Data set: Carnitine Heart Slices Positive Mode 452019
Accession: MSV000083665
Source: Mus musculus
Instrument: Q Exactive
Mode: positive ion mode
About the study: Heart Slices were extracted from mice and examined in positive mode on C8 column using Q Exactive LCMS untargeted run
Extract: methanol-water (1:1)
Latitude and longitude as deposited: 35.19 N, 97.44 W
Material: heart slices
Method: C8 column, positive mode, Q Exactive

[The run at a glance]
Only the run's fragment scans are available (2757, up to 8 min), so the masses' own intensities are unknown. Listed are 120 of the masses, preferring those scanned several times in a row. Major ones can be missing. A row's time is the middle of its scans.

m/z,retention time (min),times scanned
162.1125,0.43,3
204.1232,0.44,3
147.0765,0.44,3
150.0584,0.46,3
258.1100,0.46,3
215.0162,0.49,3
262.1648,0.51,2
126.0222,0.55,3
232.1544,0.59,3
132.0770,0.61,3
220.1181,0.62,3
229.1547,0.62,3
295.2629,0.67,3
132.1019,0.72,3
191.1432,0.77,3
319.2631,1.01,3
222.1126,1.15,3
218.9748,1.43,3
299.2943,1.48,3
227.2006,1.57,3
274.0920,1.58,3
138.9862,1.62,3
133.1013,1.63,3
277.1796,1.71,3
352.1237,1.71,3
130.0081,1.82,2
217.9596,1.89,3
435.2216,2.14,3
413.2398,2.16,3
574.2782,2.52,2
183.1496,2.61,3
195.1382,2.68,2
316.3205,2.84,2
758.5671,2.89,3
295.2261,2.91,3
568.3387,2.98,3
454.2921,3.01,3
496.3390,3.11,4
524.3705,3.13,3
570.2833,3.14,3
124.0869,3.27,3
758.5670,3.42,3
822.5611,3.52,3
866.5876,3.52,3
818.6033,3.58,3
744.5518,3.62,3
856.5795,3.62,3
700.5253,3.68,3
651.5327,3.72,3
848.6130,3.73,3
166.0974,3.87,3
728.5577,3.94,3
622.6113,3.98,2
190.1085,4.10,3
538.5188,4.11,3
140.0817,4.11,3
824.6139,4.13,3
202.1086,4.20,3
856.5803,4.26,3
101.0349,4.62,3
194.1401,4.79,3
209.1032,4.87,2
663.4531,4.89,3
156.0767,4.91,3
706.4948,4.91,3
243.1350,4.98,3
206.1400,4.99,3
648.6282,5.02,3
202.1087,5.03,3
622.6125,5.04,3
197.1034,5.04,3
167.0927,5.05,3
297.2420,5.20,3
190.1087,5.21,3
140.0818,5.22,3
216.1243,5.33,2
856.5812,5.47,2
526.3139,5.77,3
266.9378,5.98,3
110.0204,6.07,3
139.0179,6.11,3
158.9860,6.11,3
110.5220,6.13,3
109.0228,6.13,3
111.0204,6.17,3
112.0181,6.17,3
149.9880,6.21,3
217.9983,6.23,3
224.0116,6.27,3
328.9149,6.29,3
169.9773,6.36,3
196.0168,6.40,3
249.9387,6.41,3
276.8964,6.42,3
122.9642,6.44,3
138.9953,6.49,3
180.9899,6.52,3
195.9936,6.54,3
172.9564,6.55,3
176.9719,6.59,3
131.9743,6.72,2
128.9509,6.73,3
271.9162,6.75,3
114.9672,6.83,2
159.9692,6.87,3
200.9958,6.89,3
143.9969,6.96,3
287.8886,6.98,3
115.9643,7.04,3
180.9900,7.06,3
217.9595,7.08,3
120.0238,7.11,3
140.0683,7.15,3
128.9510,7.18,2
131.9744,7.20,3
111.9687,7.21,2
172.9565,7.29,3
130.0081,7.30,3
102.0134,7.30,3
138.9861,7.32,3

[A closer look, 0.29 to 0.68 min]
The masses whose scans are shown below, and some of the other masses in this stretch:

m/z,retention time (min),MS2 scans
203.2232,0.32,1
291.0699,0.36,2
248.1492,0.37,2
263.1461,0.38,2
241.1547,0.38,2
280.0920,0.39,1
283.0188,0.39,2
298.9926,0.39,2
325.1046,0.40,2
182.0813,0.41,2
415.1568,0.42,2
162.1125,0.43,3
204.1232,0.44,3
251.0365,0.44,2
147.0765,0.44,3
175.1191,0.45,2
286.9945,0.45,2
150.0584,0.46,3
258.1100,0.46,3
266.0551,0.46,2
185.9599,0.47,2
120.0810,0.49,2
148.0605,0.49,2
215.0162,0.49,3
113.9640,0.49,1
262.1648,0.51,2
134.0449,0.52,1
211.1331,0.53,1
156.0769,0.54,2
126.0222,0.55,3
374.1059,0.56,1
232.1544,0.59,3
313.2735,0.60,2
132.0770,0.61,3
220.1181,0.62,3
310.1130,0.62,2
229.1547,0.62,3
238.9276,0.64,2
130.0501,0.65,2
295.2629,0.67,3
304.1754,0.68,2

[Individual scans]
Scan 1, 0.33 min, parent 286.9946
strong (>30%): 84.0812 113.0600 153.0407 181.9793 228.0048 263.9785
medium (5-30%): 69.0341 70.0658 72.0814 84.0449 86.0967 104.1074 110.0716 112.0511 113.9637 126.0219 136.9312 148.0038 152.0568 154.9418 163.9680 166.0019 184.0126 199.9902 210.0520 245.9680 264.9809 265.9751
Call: By mass alone: 86.0967 C5H12N+, 84.0812 C5H10N+, 84.0449 C4H6NO+, 72.0814 C4H10N+, 70.0658 C4H8N+, 69.0341 C4H5O+. Often a marker: 84.0812 (lysine or pipecolate immonium), 84.0449 (glutamate or glutamine fragment), 70.0658 (proline immonium); isomers are possible. No confident formula. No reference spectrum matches.

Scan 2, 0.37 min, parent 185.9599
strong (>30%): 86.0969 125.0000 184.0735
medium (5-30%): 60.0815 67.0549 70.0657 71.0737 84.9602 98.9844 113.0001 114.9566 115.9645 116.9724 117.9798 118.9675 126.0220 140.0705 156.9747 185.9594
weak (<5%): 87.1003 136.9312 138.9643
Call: Likely inorganic or metal-containing ion. This scan alone may not settle the call.

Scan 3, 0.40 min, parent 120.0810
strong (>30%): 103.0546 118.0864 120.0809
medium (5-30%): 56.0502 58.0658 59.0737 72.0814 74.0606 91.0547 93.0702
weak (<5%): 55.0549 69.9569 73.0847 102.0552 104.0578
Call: Ion formula C8H10N+; adduct and structure open.

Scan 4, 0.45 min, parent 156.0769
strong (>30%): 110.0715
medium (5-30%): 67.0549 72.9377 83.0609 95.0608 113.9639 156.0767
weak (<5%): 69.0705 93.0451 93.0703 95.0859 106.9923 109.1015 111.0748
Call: [M+H]+ of C6H9N3O2, probably histidine, NC(Cc1c[nH]cn1)C(=O)O.
Fragment ions:
- 156.0767: C6H10N3O2+ (precursor)
- 110.0715: C5H8N3+ histidine immonium
- 95.0608: C5H7N2+ (loss of CH3NO2)
- 93.0451: C5H5N2+ (loss of CH5NO2)
- 83.0609: C4H7N2+ (loss of C2H3NO2)
- 69.0705: C5H9+ (loss of CHN3O2)
- 67.0549: C5H7+ (loss of CH3N3O2)
Possible structures for C6H9N3O2 [M+H]+ (probability):
- histidine, NC(Cc1c[nH]cn1)C(=O)O 0.81
- something else 0.19

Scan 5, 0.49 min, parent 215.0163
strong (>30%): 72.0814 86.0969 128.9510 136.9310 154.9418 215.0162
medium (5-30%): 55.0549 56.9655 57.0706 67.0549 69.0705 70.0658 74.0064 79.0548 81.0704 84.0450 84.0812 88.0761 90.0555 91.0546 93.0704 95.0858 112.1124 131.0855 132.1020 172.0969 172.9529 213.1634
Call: No confident formula. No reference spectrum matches.

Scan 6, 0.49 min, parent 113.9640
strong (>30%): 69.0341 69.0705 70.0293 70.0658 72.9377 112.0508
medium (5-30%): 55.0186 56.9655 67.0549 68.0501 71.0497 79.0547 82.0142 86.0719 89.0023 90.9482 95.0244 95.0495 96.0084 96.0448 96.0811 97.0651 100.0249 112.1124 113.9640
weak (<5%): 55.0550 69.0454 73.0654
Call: No confident formula. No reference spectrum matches.

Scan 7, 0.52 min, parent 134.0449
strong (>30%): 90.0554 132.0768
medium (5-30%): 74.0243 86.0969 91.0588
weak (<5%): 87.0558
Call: C4H8NO4+; most likely C4H7NO4 as [M+H]+. No structure assigned. Class: Carboxylic acids and derivatives.
Fragment ions:
- 90.0554: C3H8NO2+ (loss of CO2)
- 74.0243: C2H4NO2+ (loss of C2H4O2)
Possible structures for C4H7NO4 [M+H]+ (probability):
- 2-(carboxyamino)propanoic acid, CC(NC(=O)O)C(=O)O 0.14
- Aspartic acid, NC(CC(=O)O)C(=O)O 0.06
- 2-[carboxy(methyl)amino]acetic acid, CN(CC(=O)O)C(=O)O 0.04
- something else 0.76

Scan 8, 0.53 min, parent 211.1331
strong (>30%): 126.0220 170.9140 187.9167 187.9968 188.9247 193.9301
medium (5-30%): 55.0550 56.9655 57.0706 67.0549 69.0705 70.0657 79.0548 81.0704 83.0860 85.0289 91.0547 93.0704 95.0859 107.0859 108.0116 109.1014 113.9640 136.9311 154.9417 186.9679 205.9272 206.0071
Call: By mass alone: 109.1014 C8H13+, 107.0859 C8H11+, 95.0859 C7H11+, 93.0704 C7H9+, 91.0547 C7H7+, 85.0289 C4H5O2+, 83.0860 C6H11+, 81.0704 C6H9+, 79.0548 C6H7+, 69.0705 C5H9+, 67.0549 C5H7+, 57.0706 C4H9+, 55.0550 C4H7+. Often a marker: 91.0547 (benzyl or tropylium); isomers are possible. No confident formula. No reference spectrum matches.

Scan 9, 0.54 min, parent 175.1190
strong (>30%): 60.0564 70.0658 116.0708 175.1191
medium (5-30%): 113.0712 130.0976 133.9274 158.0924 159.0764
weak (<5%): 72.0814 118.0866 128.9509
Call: Level 3: C6H14N4O2 | [M+H]+ | Arginine or isomer | NC(=N)NCCCC(N)C(=O)O.
Fragment ions:
- 175.1191: C6H15N4O2+ (precursor)
- 158.0924: C6H12N3O2+ (loss of NH3)
- 130.0976: C5H12N3O+ (loss of CH3NO)
- 116.0708: C5H10NO2+ (loss of CH5N3)
- 72.0814: C4H10N+ (loss of C2H5N3O2)
- 70.0658: C4H8N+ (loss of C2H7N3O2)

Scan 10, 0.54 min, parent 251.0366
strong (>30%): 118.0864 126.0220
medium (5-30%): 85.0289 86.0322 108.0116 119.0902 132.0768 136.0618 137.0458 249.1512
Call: Tentative composition C4H15N2O6S2+. This ion alone may not settle the call. Much of the strong signal is not assigned to this ion.

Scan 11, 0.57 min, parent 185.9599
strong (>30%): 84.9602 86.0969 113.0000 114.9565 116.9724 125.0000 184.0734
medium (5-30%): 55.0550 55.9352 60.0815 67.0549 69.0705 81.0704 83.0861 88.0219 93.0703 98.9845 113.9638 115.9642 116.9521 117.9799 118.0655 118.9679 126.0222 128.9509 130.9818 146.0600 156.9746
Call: No confident formula. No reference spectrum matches.

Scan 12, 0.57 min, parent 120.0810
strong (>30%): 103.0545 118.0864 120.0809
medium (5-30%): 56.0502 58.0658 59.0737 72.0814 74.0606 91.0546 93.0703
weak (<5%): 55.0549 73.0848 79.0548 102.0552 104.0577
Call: Ion formula C8H10N+; adduct and structure open.

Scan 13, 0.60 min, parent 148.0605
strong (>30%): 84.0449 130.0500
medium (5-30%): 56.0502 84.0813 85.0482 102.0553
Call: glutamic acid, C5H9NO4, [M+H]+, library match (level 2). SMILES C(=O)(O)CCC(N)C(=O)O.
Fragment ions:
- 130.0500: C5H8NO3+ (loss of H2O)
- 102.0553: C4H8NO2+ (loss of CH2O2)
- 84.0449: C4H6NO+ (loss of CH2O2 + H2O)
- 56.0502: C3H6N+ (loss of C2H4O4)

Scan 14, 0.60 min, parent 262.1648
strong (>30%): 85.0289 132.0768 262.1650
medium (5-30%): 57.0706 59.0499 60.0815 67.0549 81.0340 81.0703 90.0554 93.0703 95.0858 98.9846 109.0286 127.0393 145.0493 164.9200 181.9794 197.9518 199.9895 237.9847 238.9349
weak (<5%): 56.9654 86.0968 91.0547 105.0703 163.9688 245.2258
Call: Level 3: CAR 5:0;O | C12H23NO5 | [M+H]+.
Fragment ions:
- 262.1650: C12H24NO5+ (precursor)
- 145.0493: C6H9O4+ (loss of C6H15NO)
- 127.0393: C6H7O3+
- 109.0286: C6H5O2+
- 105.0703: C8H9+
- 95.0858: C7H11+ (loss of C5H13NO5)
- 93.0703: C7H9+
- 91.0547: C7H7+
- 90.0554: C3H8NO2+ (loss of C9H16O3)
- 86.0968: C5H12N+ (loss of C7H12O5)
- 85.0289: C4H5O2+ (loss of C8H19NO3)
- 81.0703: C6H9+ (loss of C6H15NO5)
- 81.0340: C5H5O+
- 67.0549: C5H7+ (loss of C7H17NO5)
- 60.0815: C3H10N+
- 59.0499: C3H7O+
- 57.0706: C4H9+

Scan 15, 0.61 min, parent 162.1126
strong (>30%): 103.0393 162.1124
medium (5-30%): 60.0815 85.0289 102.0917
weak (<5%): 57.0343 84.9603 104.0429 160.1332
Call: [M+H]+, C7H15NO3, C[N+](C)(C)CC(O)CC(=O)[O-], Carnitine [level 2].
Fragment ions:
- 162.1124: C7H16NO3+ (precursor)
- 103.0393: C4H7O3+ (loss of C3H9N)
- 102.0917: C5H12NO+ (loss of C2H4O2)
- 85.0289: C4H5O2+ acylcarnitine marker
- 60.0815: C3H10N+ protonated trimethylamine
- 57.0343: C3H5O+ (loss of C4H11NO2)

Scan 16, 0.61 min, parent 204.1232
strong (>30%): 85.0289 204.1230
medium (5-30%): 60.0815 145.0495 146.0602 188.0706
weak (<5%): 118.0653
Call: [M]+, C9H18NO4, CC(=O)OC(CC(=O)O)C[N+](C)(C)C, Acetylcarnitine [level 2].
Fragment ions:
- 204.1230: C9H18NO4+ (precursor)
- 145.0495: C6H9O4+ (loss of C3H9N)
- 85.0289: C4H5O2+ acylcarnitine marker
- 60.0815: C3H10N+ protonated trimethylamine

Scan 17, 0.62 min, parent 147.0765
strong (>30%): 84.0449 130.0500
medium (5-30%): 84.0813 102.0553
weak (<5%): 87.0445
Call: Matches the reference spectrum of Glutamine. Formula C5H10N2O3, ion [M+H]+, structure N=C(O)CCC(N)C(=O)O. Isomers are not excluded.
Fragment ions:
- 130.0500: C5H8NO3+ (loss of NH3)
- 102.0553: C4H8NO2+ (loss of CH3NO)
- 84.0449: C4H6NO+ (loss of CH5NO2)

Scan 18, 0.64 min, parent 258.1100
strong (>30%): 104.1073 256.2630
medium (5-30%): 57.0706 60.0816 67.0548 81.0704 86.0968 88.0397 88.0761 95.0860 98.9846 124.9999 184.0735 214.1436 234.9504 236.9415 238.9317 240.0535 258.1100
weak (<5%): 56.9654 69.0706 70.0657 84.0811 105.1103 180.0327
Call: Ion formula C8H21NO6P+; adduct and structure open.
Fragment ions:
- 258.1100: C8H21NO6P+ (precursor)
- 184.0735: C5H15NO4P+ (loss of C3H6O2)
- 124.9999: C2H6O4P+ (loss of C6H15NO2)
- 104.1073: C5H14NO+ (loss of C3H7O5P)
- 98.9846: H4O4P+ (loss of C8H17NO2)
- 95.0860: C7H11+
- 88.0761: C4H10NO+ (loss of C4H11O5P)
- 88.0397: C3H6NO2+
- 86.0968: C5H12N+ (loss of C3H9O6P)
- 84.0811: C5H10N+
- 81.0704: C6H9+
- 70.0657: C4H8N+
- 69.0706: C5H9+
- 67.0548: C5H7+
- 60.0816: C3H10N+ (loss of C5H11O6P)
- 57.0706: C4H9+

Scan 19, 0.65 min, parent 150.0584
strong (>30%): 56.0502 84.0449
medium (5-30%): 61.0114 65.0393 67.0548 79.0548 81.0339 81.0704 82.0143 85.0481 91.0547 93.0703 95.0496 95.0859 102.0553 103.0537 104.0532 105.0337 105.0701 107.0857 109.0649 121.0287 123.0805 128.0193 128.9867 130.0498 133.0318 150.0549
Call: Ion formula C5H12NO2S+; adduct and structure open.
Fragment ions:
- 133.0318: C5H9O2S+ (loss of NH3)
- 104.0532: C4H10NS+ (loss of CH2O2)
- 102.0553: C4H8NO2+ (loss of CH4S)
- 84.0449: C4H6NO+
- 81.0339: C5H5O+
- 67.0548: C5H7+
- 65.0393: C5H5+
- 61.0114: C2H5S+ (loss of C3H7NO2)
- 56.0502: C3H6N+ (loss of C2H6O2S)

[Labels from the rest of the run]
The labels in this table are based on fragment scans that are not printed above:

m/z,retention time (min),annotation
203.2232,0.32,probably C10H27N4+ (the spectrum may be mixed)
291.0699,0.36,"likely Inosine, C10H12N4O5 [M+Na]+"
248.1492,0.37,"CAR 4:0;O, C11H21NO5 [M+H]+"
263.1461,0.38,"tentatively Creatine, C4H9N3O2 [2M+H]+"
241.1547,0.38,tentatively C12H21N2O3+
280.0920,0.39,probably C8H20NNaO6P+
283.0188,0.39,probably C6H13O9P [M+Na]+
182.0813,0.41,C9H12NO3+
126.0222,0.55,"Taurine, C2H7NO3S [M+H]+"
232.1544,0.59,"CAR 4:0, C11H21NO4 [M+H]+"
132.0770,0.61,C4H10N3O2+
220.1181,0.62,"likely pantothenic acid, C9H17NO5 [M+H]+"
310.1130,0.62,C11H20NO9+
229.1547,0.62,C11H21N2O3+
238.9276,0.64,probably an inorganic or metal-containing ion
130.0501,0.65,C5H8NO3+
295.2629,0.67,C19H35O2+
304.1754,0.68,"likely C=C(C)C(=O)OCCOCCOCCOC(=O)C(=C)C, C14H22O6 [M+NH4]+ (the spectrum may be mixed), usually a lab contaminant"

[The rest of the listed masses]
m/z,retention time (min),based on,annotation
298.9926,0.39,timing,probably [M+K]+ of the molecule that gives 283.0188 (C6H13O9P)
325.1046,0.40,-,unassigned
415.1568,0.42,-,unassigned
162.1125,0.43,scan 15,"putatively Carnitine, C7H15NO3 [M+H]+"
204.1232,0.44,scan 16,"putatively Acetylcarnitine, C9H18NO4 [M]+"
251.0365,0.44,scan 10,tentatively C4H15N2O6S2+ (the spectrum may be mixed)
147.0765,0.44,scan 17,"putatively Glutamine, C5H10N2O3 [M+H]+"
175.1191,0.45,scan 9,"tentatively Arginine or an isomer, C6H14N4O2 [M+H]+"
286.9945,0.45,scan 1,unassigned
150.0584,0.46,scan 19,C5H12NO2S+
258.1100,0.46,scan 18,C8H21NO6P+
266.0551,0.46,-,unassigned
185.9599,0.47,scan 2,probably an inorganic or metal-containing ion
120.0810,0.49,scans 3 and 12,probably C8H10N+
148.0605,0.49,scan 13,"putatively glutamic acid, C5H9NO4 [M+H]+"
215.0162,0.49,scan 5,unassigned
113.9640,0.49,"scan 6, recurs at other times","unassigned (perhaps background, or a peak's tail)"
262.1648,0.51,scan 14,"CAR 5:0;O, C12H23NO5 [M+H]+"
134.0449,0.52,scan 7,probably C4H7NO4 [M+H]+
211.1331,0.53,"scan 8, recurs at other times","unassigned (perhaps background, or a peak's tail)"
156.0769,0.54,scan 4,"likely histidine, C6H9N3O2 [M+H]+"
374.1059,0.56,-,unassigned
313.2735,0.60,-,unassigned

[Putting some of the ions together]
- At 0.39 min, 2 masses probably come from one molecule, C6H13O9P: 283.0188 [M+Na]+ and 298.9926 [M+K]+.